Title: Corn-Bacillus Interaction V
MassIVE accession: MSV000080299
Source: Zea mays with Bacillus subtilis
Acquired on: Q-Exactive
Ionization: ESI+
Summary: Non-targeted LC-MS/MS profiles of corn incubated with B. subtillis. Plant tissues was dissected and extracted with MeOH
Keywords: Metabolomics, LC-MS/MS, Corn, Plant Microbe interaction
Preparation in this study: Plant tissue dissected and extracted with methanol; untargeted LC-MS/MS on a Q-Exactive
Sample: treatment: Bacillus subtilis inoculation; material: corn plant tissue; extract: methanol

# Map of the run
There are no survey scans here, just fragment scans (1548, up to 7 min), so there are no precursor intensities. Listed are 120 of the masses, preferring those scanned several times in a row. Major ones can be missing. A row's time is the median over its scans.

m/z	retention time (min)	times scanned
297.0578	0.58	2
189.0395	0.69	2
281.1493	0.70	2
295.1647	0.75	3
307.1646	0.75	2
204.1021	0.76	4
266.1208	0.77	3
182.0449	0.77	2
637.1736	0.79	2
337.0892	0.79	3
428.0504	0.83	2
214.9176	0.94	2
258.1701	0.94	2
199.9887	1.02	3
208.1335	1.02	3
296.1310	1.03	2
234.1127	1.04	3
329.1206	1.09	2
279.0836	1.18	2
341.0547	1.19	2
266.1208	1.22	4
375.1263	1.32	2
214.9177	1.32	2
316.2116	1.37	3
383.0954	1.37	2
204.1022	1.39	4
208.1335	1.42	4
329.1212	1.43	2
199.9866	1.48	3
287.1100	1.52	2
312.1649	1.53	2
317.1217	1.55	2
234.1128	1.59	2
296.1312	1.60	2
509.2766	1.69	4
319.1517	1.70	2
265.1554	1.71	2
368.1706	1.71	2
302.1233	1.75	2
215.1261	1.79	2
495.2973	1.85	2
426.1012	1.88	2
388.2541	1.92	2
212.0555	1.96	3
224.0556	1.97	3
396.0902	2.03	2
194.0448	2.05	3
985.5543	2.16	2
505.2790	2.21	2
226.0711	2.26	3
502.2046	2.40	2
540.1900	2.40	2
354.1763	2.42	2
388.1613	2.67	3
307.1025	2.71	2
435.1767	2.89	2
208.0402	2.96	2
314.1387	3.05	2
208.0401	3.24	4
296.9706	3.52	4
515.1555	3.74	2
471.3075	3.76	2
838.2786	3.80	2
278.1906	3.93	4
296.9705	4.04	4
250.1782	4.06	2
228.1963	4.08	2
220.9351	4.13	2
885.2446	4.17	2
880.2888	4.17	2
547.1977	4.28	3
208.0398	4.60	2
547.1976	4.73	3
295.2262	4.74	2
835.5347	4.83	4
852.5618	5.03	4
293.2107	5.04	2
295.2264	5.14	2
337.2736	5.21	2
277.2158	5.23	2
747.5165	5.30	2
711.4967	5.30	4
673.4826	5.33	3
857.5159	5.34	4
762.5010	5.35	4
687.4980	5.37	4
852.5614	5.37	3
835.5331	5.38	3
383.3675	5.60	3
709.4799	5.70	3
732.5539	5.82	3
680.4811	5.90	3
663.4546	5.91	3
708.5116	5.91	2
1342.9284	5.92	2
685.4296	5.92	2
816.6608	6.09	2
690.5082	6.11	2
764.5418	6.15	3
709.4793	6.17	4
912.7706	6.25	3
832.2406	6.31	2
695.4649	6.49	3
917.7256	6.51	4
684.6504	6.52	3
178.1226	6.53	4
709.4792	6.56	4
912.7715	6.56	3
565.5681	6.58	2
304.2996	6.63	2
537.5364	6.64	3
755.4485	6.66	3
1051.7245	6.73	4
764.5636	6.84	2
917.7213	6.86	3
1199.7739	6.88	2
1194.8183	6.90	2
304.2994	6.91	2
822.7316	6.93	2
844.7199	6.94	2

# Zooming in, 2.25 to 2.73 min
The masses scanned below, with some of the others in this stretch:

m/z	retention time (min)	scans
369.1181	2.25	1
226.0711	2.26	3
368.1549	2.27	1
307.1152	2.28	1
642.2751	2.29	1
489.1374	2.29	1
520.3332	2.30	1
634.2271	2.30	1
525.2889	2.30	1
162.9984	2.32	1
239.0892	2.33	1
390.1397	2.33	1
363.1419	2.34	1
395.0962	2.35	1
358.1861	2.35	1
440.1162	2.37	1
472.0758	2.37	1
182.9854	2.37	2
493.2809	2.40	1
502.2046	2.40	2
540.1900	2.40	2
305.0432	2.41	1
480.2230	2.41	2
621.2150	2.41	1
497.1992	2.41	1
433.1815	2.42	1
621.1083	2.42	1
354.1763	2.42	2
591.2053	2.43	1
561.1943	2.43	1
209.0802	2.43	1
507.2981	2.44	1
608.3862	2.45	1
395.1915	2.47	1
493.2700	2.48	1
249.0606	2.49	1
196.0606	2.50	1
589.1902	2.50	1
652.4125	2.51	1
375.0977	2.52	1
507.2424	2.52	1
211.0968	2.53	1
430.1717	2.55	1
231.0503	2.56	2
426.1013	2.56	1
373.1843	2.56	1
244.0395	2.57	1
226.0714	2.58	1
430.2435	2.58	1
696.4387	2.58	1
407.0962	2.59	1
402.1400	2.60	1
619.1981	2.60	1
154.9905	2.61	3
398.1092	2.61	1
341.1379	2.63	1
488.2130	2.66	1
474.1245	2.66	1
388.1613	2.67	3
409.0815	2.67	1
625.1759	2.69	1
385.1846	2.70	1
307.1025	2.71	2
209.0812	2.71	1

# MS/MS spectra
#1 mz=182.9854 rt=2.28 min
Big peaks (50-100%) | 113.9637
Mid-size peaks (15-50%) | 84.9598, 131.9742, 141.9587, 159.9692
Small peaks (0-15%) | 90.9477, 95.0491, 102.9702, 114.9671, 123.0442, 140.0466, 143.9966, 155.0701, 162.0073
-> Reads as inorganic or metal-containing ion. Estimated probability 0.80.

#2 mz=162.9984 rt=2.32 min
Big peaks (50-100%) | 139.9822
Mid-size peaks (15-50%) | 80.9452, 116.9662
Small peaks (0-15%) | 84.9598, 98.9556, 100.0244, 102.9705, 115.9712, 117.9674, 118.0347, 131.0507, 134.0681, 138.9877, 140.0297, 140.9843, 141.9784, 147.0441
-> Reads as inorganic or metal-containing ion. Estimated probability 0.80.

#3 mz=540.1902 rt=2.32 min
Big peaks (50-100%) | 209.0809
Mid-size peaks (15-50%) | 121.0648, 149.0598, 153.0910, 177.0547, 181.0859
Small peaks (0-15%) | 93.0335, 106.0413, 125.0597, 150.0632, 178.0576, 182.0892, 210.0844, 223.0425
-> Low-mass fragments fit 125.0597 C7H9O2+, 121.0648 C8H9O+, 93.0335 C6H5O+. No confident formula. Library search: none.

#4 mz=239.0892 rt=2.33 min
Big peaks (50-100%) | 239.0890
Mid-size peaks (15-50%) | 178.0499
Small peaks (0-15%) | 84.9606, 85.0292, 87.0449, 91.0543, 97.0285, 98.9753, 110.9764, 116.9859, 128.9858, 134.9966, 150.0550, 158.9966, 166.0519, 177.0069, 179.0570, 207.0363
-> Composition C10H16NaO5+; not identified further. Another ion of the same compound would help confirm this.

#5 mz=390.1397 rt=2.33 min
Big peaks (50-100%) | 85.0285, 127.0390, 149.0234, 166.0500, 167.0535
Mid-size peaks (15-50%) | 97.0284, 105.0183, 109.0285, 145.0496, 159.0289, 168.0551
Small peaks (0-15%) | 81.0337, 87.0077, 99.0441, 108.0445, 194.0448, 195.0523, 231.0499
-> Composition C16H24NO10+; not identified further. Estimated probability 0.99.
Fragment ions: 231.0499 C9H11O7+ (loss of C7H13NO3) | 194.0448 C9H8NO4+ (loss of C7H16O6) | 166.0500 C8H8NO3+ | 159.0289 C6H7O5+ | 149.0234 C8H5O3+ | 145.0496 C6H9O4+ | 127.0390 C6H7O3+ | 109.0285 C6H5O2+ | 105.0183 C3H5O4+ | 99.0441 C5H7O2+ | 97.0284 C5H5O2+ | 87.0077 C3H3O3+ | 85.0285 C4H5O2+ | 81.0337 C5H5O+

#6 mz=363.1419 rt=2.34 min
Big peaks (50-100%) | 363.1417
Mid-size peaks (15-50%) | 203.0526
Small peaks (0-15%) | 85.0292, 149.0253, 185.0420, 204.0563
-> Likely formula C17H24O7 ([M+Na]+, ion C17H24NaO7+). Estimated probability 0.97.
Fragment ions: 363.1417 precursor | 203.0526 C6H12NaO6+ (loss of C11H12O) | 185.0420 C6H10NaO5+ (loss of C11H14O2) | 85.0292 C4H5O2+

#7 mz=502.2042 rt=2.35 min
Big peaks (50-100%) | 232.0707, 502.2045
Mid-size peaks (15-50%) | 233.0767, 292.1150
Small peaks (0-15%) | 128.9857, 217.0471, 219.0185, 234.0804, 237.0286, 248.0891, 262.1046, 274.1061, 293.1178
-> Likely formula C24H33NO9 ([M+Na]+, ion C24H33NNaO9+). Estimated probability 0.78.
Structure candidates for C24H33NO9 [M+Na]+, most likely first: COc1cc(C(NCCO)C(CO)Oc2c(OC)cc(C=CCO)cc2OC)cc(OC)c1O (in silico), p=20% | not listed, p=80%
Fragment ions: 502.2045 precursor | 292.1150 C13H19NNaO5+ | 262.1046 C12H17NNaO4+ | 248.0891 C11H15NNaO4+ | 232.0707 C11H13NaO4+• | 217.0471 C10H10NaO4+

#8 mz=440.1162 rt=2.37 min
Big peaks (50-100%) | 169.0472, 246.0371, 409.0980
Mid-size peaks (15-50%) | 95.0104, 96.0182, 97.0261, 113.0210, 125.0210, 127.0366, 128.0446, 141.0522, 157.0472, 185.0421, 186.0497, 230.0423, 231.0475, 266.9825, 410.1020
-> Likely formula C17H23NO11 ([M+Na]+, ion C17H23NNaO11+). Estimated probability 0.78.
Structure candidates for C17H23NO11 [M+Na]+, most likely first: HDM2BOA-glucoside, COc1ccc2c(c1OC)OC(OC1OC(CO)C(O)C(O)C1O)C(=O)N2OC, p=44% | not listed, p=56%
Fragment ions: 409.0980 C16H20NNaO10+• | 246.0371 C10H9NNaO5+ (loss of C7H14O6) | 231.0475 C7H12NaO7+ | 230.0423 C10H9NNaO4+ | 185.0421 C6H10NaO5+ | 169.0472 C6H10NaO4+ | 157.0472 C5H10NaO4+ | 141.0522 C5H10NaO3+ | 127.0366 C4H8NaO3+ | 125.0210 C4H6NaO3+ | 113.0210 C3H6NaO3+ | 97.0261 C3H6NaO2+ | 95.0104 C3H4NaO2+

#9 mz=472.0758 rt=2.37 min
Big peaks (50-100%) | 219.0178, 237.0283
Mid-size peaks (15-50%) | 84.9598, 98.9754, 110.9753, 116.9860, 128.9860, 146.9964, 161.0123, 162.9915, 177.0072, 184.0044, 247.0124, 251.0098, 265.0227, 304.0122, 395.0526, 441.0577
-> Reads as metal adduct ion. Estimated probability 0.78.

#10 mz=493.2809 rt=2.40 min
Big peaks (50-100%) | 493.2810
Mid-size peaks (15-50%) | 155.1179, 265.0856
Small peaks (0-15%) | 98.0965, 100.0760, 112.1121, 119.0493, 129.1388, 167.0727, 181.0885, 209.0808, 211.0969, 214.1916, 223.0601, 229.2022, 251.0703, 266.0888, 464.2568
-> [M+H]+ of C28H36N4O4; a weak lead is O=C1C2c3cc(ccc3OC2c2ccc(O)cc2)C2CC(O)=NCCCN1CCCCNCCCN2 or something close to it. Estimated probability 0.51.
Structure candidates for C28H36N4O4 [M+H]+, most likely first: O=C1C2c3cc(ccc3OC2c2ccc(O)cc2)C2CC(O)=NCCCN1CCCCNCCCN2, p=35% | O=C1CC2NCCCNCCCCN(CCCN1)C(=O)C=Cc1ccc(O)c(c1)Oc1ccc2cc1, p=12% | O=C1CC2NCCCNCCCCN(CCCN1)C(=O)C1c3c(cccc32)OC1c1ccc(O)cc1, p=11% | O=C1CC2NCCCCNCCCN(CCCN1)C(=O)C1c3cc2ccc3OC1c1ccc(O)cc1, p=6% | not listed, p=36%
Fragment ions: 493.2810 precursor | 265.0856 C17H13O3+ | 251.0703 C16H11O3+ | 229.2022 C11H25N4O+ | 214.1916 C11H24N3O+ | 211.0969 C11H15O4+ | 209.0808 C11H13O4+ | 181.0885 C13H11N+• | 167.0727 C12H9N+• | 155.1179 C8H15N2O+ | 129.1388 C7H17N2+ | 119.0493 C8H7O+ | 112.1121 C7H14N+ | 100.0760 C5H10NO+ | 98.0965 C6H12N+

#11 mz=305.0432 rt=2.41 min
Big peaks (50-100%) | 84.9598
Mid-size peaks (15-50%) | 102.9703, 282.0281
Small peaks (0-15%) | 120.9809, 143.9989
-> Reads as inorganic or metal-containing ion. Estimated probability 0.80.

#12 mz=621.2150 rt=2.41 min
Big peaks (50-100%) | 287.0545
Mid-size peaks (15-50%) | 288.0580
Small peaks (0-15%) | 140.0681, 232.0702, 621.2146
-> Likely formula C28H38O14 ([M+Na]+, ion C28H38NaO14+). Estimated probability 0.99.
Structure candidates for C28H38O14 [M+Na]+, most likely first: COc1cc(C(O)C(COC2OC(CO)C(O)C(O)C2O)Oc2c(OC)cc(CC=CO)cc2OC)cc(OC)c1O, p=10% | COc1cc(C(OC2OC(CO)C(O)C(O)C2O)C(CO)Oc2c(OC)cc(C=CCO)cc2OC)cc(OC)c1O, p=9% | COc1cc(C=CCO)cc(OC)c1OC(CO)C(O)c1cc(OC)c(OC2OC(CO)C(O)C(O)C2O)c(OC)c1, p=4% | not listed, p=77%
Fragment ions: 621.2146 precursor | 287.0545 C15H11O6+

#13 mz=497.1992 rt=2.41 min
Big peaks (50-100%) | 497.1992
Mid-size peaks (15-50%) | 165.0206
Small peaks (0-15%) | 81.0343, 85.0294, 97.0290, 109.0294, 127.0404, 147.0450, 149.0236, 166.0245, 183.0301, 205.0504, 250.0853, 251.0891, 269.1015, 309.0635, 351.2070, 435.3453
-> Low-mass fragments fit 97.0290 C5H5O2+. No confident formula. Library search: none.

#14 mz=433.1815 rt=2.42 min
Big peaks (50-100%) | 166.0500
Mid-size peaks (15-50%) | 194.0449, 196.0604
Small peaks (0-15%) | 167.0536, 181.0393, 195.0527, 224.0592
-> Likely formula C18H25NO10 ([M+NH4]+, ion C18H29N2O10+). Estimated probability 0.81.
Fragment ions: 196.0604 C9H10NO4+ | 195.0527 C9H9NO4+• | 194.0449 C9H8NO4+ | 166.0500 C8H8NO3+

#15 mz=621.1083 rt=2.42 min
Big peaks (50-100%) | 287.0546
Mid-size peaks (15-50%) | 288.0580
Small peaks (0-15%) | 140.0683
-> Likely formula C27H25O17 ([M]+, ion C27H25O17+). Estimated probability 0.82. Class: Flavonoids.
Structure candidates for C27H25O17 [M]+, most likely first: Cyanidin 3-(3'',6''-dimalonylglucoside), O=C(O)CC(=O)OCC1OC(Oc2cc3c(O)cc(O)cc3[o+]c2-c2ccc(O)c(O)c2)C(O)C(OC(=O)CC(=O)O)C1O, p=9% | O=C(O)CC(=O)OC1OC(CO)C(Oc2cc3c(O)cc(O)cc3[o+]c2-c2ccc(O)c(O)c2)C(O)C1OC(=O)CC(=O)O, p=7% | not listed, p=84%
Fragment ions: 287.0546 C15H11O6+

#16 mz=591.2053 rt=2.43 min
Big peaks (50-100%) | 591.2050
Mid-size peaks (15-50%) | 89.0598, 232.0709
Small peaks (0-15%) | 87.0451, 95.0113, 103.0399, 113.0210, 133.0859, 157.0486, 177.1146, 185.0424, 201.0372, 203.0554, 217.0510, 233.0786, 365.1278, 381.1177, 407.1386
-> Likely formula C27H36O13 ([M+Na]+, ion C27H36NaO13+). Estimated probability 0.98.
Structure candidates for C27H36O13 [M+Na]+, most likely first: Citrusin B, COc1cc(C(O)C(CO)Oc2c(OC)cc(C=CCO)cc2OC)ccc1OC1OC(CO)C(O)C(O)C1O, p=6% | COc1cc(C(O)C(COC2OC(CO)C(O)C(O)C2O)Oc2c(OC)cc(C=CCO)cc2OC)ccc1O, p=5% | Guaiacylglycerol beta-sinapyl ether 7-O-glucoside, COc1cc(C(OC2OC(CO)C(O)C(O)C2O)C(CO)Oc2c(OC)cc(C=CCO)cc2OC)ccc1O, p=5% | not listed, p=84%
Fragment ions: 591.2050 precursor | 381.1177 C18H21O9+ | 233.0786 C11H14NaO4+ | 232.0709 C11H13NaO4+• | 203.0554 C8H11O6+ | 201.0372 C6H10NaO6+ | 185.0424 C6H10NaO5+ | 133.0859 C6H13O3+ | 113.0210 C3H6NaO3+ | 103.0399 C4H7O3+ | 95.0113 C3H4NaO2+ | 89.0598 C4H9O2+ | 87.0451 C4H7O2+

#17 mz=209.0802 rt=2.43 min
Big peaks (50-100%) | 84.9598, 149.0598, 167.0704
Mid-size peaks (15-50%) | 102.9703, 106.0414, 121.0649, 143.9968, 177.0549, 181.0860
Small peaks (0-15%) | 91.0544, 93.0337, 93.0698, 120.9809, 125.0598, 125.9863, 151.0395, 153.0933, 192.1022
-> Composition C11H13O4+; not identified further. Estimated probability 0.99.
Fragment ions: 181.0860 C10H13O3+ (loss of CO) | 177.0549 C10H9O3+ (loss of CH4O) | 167.0704 C9H11O3+ (loss of C2H2O) | 151.0395 C8H7O3+ (loss of C3H6O) | 149.0598 C9H9O2+ (loss of C2H4O2) | 125.0598 C7H9O2+ (loss of C4H4O2) | 121.0649 C8H9O+ (loss of C3H4O3) | 106.0414 C7H6O+• | 93.0698 C7H9+ (loss of C4H4O4) | 93.0337 C6H5O+ (loss of C5H8O3) | 91.0544 C7H7+ (loss of C4H6O4)

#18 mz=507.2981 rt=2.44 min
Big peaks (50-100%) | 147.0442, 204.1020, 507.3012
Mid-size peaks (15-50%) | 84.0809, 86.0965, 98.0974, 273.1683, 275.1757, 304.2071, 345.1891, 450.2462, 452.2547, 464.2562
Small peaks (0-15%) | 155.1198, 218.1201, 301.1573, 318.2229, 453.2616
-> Low-mass fragments fit 86.0965 C5H12N+, 84.0809 C5H10N+. Often a marker: 86.0965 (leucine or isoleucine immonium), 84.0809 (lysine or pipecolate immonium); isomers are possible. No confident formula. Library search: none.

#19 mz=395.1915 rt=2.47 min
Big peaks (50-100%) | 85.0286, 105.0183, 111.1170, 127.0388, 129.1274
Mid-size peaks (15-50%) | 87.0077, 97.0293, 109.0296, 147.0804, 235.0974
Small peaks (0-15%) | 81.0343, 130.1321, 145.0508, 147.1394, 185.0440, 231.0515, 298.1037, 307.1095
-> Likely formula C17H30O10 ([M+H]+, ion C17H31O10+). Estimated probability 0.94.
Fragment ions: 185.0440 C8H9O5+ | 147.0804 C10H11O+ | 129.1274 C8H17O+ | 127.0388 C6H7O3+ | 111.1170 C8H15+ | 105.0183 C3H5O4+ | 97.0293 C5H5O2+ | 87.0077 C3H3O3+ | 85.0286 C4H5O2+ | 81.0343 C5H5O+

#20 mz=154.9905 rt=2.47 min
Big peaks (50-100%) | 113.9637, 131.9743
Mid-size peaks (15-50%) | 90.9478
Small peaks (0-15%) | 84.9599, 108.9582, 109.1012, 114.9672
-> Likely iron adduct ion: FeC4H7N2O+. Estimated probability 0.92.

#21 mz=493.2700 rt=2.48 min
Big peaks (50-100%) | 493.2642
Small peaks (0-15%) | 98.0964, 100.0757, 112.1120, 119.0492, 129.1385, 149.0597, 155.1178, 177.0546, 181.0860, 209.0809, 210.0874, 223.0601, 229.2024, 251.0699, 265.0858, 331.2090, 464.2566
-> Low-mass fragments fit 155.1178 C8H15N2O+, 129.1385 C7H17N2+, 112.1120 C7H14N+, 100.0757 C5H10NO+, 98.0964 C6H12N+. No confident formula. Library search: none.

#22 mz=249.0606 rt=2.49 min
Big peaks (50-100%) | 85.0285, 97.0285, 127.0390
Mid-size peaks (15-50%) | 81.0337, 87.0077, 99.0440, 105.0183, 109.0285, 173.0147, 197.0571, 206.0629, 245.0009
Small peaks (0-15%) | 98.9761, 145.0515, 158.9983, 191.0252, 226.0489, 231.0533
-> Best ion formula, uncertain: C9H13O8+. Estimated probability 0.63.
Structure candidates for C9H14O9 [M+H-H2O]+, most likely first: O=C(O)CC(=O)OCC1OC(O)C(O)C(O)C1O, p=13% | not listed, p=87%
Fragment ions: 127.0390 C6H7O3+ (loss of C3H6O5) | 109.0285 C6H5O2+ (loss of C3H8O6) | 105.0183 C3H5O4+ (loss of C6H8O4) | 99.0440 C5H7O2+ (loss of C4H6O6) | 97.0285 C5H5O2+ (loss of C4H8O6) | 87.0077 C3H3O3+ (loss of C6H10O5) | 85.0285 C4H5O2+ (loss of C5H8O6) | 81.0337 C5H5O+ (loss of C4H8O7)

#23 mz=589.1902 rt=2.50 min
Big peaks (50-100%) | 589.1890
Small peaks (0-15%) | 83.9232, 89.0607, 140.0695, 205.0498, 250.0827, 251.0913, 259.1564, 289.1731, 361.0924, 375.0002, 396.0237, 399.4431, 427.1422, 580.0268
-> Best ion formula, uncertain: C27H34NaO13+.

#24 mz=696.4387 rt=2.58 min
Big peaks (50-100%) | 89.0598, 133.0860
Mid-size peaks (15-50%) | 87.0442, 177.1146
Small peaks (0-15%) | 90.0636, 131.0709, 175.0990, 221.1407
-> Composition C30H66NO16+; not identified further. Estimated probability 0.99.
Fragment ions: 177.1146 C11H15NO+• | 133.0860 C6H13O3+ | 131.0709 C6H11O3+ | 89.0598 C4H9O2+ | 87.0442 C4H7O2+

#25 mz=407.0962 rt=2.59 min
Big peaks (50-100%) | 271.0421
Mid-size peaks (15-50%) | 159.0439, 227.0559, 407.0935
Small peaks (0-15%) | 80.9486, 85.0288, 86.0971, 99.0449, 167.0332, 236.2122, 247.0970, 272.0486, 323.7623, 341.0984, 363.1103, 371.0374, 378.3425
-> Likely formula C17H20O10 ([M+Na]+, ion C17H20NaO10+). Estimated probability 0.96.
Fragment ions: 407.0935 precursor | 271.0421 C9H12NaO8+ (loss of C8H8O2) | 247.0970 C14H15O4+ (loss of C3H5NaO6) | 227.0559 C10H11O6+ (loss of C7H9NaO4) | 167.0332 C8H7O4+ | 159.0439 C10H7O2+ | 99.0449 C5H7O2+ | 85.0288 C4H5O2+

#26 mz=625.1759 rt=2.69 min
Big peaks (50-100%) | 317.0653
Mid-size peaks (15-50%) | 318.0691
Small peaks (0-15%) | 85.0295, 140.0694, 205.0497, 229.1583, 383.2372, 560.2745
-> Composition C28H33O16+; not identified further. Estimated probability 1.00. Class: Flavonoids.
Fragment ions: 317.0653 C16H13O7+ | 229.1583 C16H21O+ | 205.0497 C11H9O4+ | 85.0295 C4H5O2+

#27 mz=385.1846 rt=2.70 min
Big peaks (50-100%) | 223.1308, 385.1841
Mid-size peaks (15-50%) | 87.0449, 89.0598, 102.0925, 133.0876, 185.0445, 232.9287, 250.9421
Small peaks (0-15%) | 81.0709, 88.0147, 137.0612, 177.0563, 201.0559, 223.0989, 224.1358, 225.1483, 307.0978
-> Likely formula C17H30O8 ([M+Na]+, ion C17H30NaO8+). Estimated probability 0.95.
Fragment ions: 385.1841 precursor | 225.1483 C13H21O3+ (loss of C4H9NaO5) | 223.1308 C11H20NaO3+ (loss of C6H10O5) | 185.0445 C8H9O5+ | 89.0598 C4H9O2+ | 87.0449 C4H7O2+ | 81.0709 C6H9+

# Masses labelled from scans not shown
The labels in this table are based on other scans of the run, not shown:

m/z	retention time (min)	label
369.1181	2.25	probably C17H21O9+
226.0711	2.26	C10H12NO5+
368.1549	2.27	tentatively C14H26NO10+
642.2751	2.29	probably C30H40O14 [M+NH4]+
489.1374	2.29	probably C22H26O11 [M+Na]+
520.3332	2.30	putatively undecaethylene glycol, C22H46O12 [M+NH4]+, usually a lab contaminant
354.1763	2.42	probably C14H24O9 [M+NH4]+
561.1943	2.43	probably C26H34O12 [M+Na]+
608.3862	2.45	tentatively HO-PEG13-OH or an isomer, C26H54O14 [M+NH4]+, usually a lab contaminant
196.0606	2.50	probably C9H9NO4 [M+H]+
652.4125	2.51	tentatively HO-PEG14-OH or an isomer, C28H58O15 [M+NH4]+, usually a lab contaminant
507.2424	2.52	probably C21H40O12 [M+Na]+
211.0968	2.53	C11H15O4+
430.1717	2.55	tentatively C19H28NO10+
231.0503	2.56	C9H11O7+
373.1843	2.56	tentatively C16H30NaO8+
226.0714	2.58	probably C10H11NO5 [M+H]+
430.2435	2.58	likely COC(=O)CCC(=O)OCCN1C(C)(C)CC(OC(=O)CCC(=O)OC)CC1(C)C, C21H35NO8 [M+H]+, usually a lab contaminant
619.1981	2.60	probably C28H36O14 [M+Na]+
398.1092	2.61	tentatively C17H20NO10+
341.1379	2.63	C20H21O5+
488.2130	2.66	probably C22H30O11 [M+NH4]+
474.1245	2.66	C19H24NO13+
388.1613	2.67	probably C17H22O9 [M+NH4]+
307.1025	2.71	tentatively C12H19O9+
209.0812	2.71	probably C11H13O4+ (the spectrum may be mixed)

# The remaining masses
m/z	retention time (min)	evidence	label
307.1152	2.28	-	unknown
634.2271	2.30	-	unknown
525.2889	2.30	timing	probably [M+Na]+ of the molecule that gives 520.3332 (putatively undecaethylene glycol), usually a lab contaminant
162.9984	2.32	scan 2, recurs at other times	probably an inorganic or metal-containing ion (perhaps background, or a peak's tail)
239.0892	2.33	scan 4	probably C10H16NaO5+
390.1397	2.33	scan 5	C16H24NO10+
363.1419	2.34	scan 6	probably C17H24O7 [M+Na]+
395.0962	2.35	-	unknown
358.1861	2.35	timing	probably [M+NH4]+ of the molecule that gives 363.1419 (C17H24O7)
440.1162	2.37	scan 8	probably C17H23NO11 [M+Na]+
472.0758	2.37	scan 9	probably a metal adduct ion
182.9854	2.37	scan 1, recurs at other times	probably an inorganic or metal-containing ion (perhaps background, or a peak's tail)
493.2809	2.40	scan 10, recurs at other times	tentatively O=C1C2c3cc(ccc3OC2c2ccc(O)cc2)C2CC(O)=NCCCN1CCCCNCCCN2 or an isomer, C28H36N4O4 [M+H]+ (perhaps background, or a peak's tail)
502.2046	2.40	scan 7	probably C24H33NO9 [M+Na]+
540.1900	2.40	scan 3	unknown
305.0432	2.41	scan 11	probably an inorganic or metal-containing ion
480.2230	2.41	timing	probably [M+H]+ of the molecule that gives 502.2046 (C24H33NO9)
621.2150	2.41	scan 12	probably C28H38O14 [M+Na]+
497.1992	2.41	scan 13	unknown
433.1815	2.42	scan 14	probably C18H25NO10 [M+NH4]+
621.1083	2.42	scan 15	probably C27H25O17 [M]+
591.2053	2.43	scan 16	probably C27H36O13 [M+Na]+
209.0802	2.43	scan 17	C11H13O4+
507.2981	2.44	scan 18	unknown
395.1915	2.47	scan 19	probably C17H30O10 [M+H]+
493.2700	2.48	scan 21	unknown
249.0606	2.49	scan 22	tentatively C9H13O8+
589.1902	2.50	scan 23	tentatively C27H34NaO13+
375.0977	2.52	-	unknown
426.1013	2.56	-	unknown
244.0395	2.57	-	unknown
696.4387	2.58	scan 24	C30H66NO16+
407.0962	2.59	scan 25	probably C17H20O10 [M+Na]+
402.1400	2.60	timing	probably [M+NH4]+ of the molecule that gives 407.0962 (C17H20O10)
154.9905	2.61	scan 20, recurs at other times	probably an iron adduct ion (perhaps background, or a peak's tail)
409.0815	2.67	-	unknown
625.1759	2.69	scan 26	C28H33O16+
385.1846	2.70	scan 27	probably C17H30O8 [M+Na]+

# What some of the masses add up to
- At 2.30 min, 2 masses probably come from one molecule, putatively undecaethylene glycol (C22H46O12), usually a lab contaminant: 520.3332 [M+NH4]+ and 525.2889 [M+Na]+.
- At 2.34 min, 2 masses probably come from one molecule, C17H24O7: 363.1419 [M+Na]+ and 358.1861 [M+NH4]+.
- At 2.40 min, 2 masses probably come from one molecule, C24H33NO9: 502.2046 [M+Na]+ and 480.2230 [M+H]+.
- At 2.59 min, 2 masses probably come from one molecule, C17H20O10: 407.0962 [M+Na]+ and 402.1400 [M+NH4]+.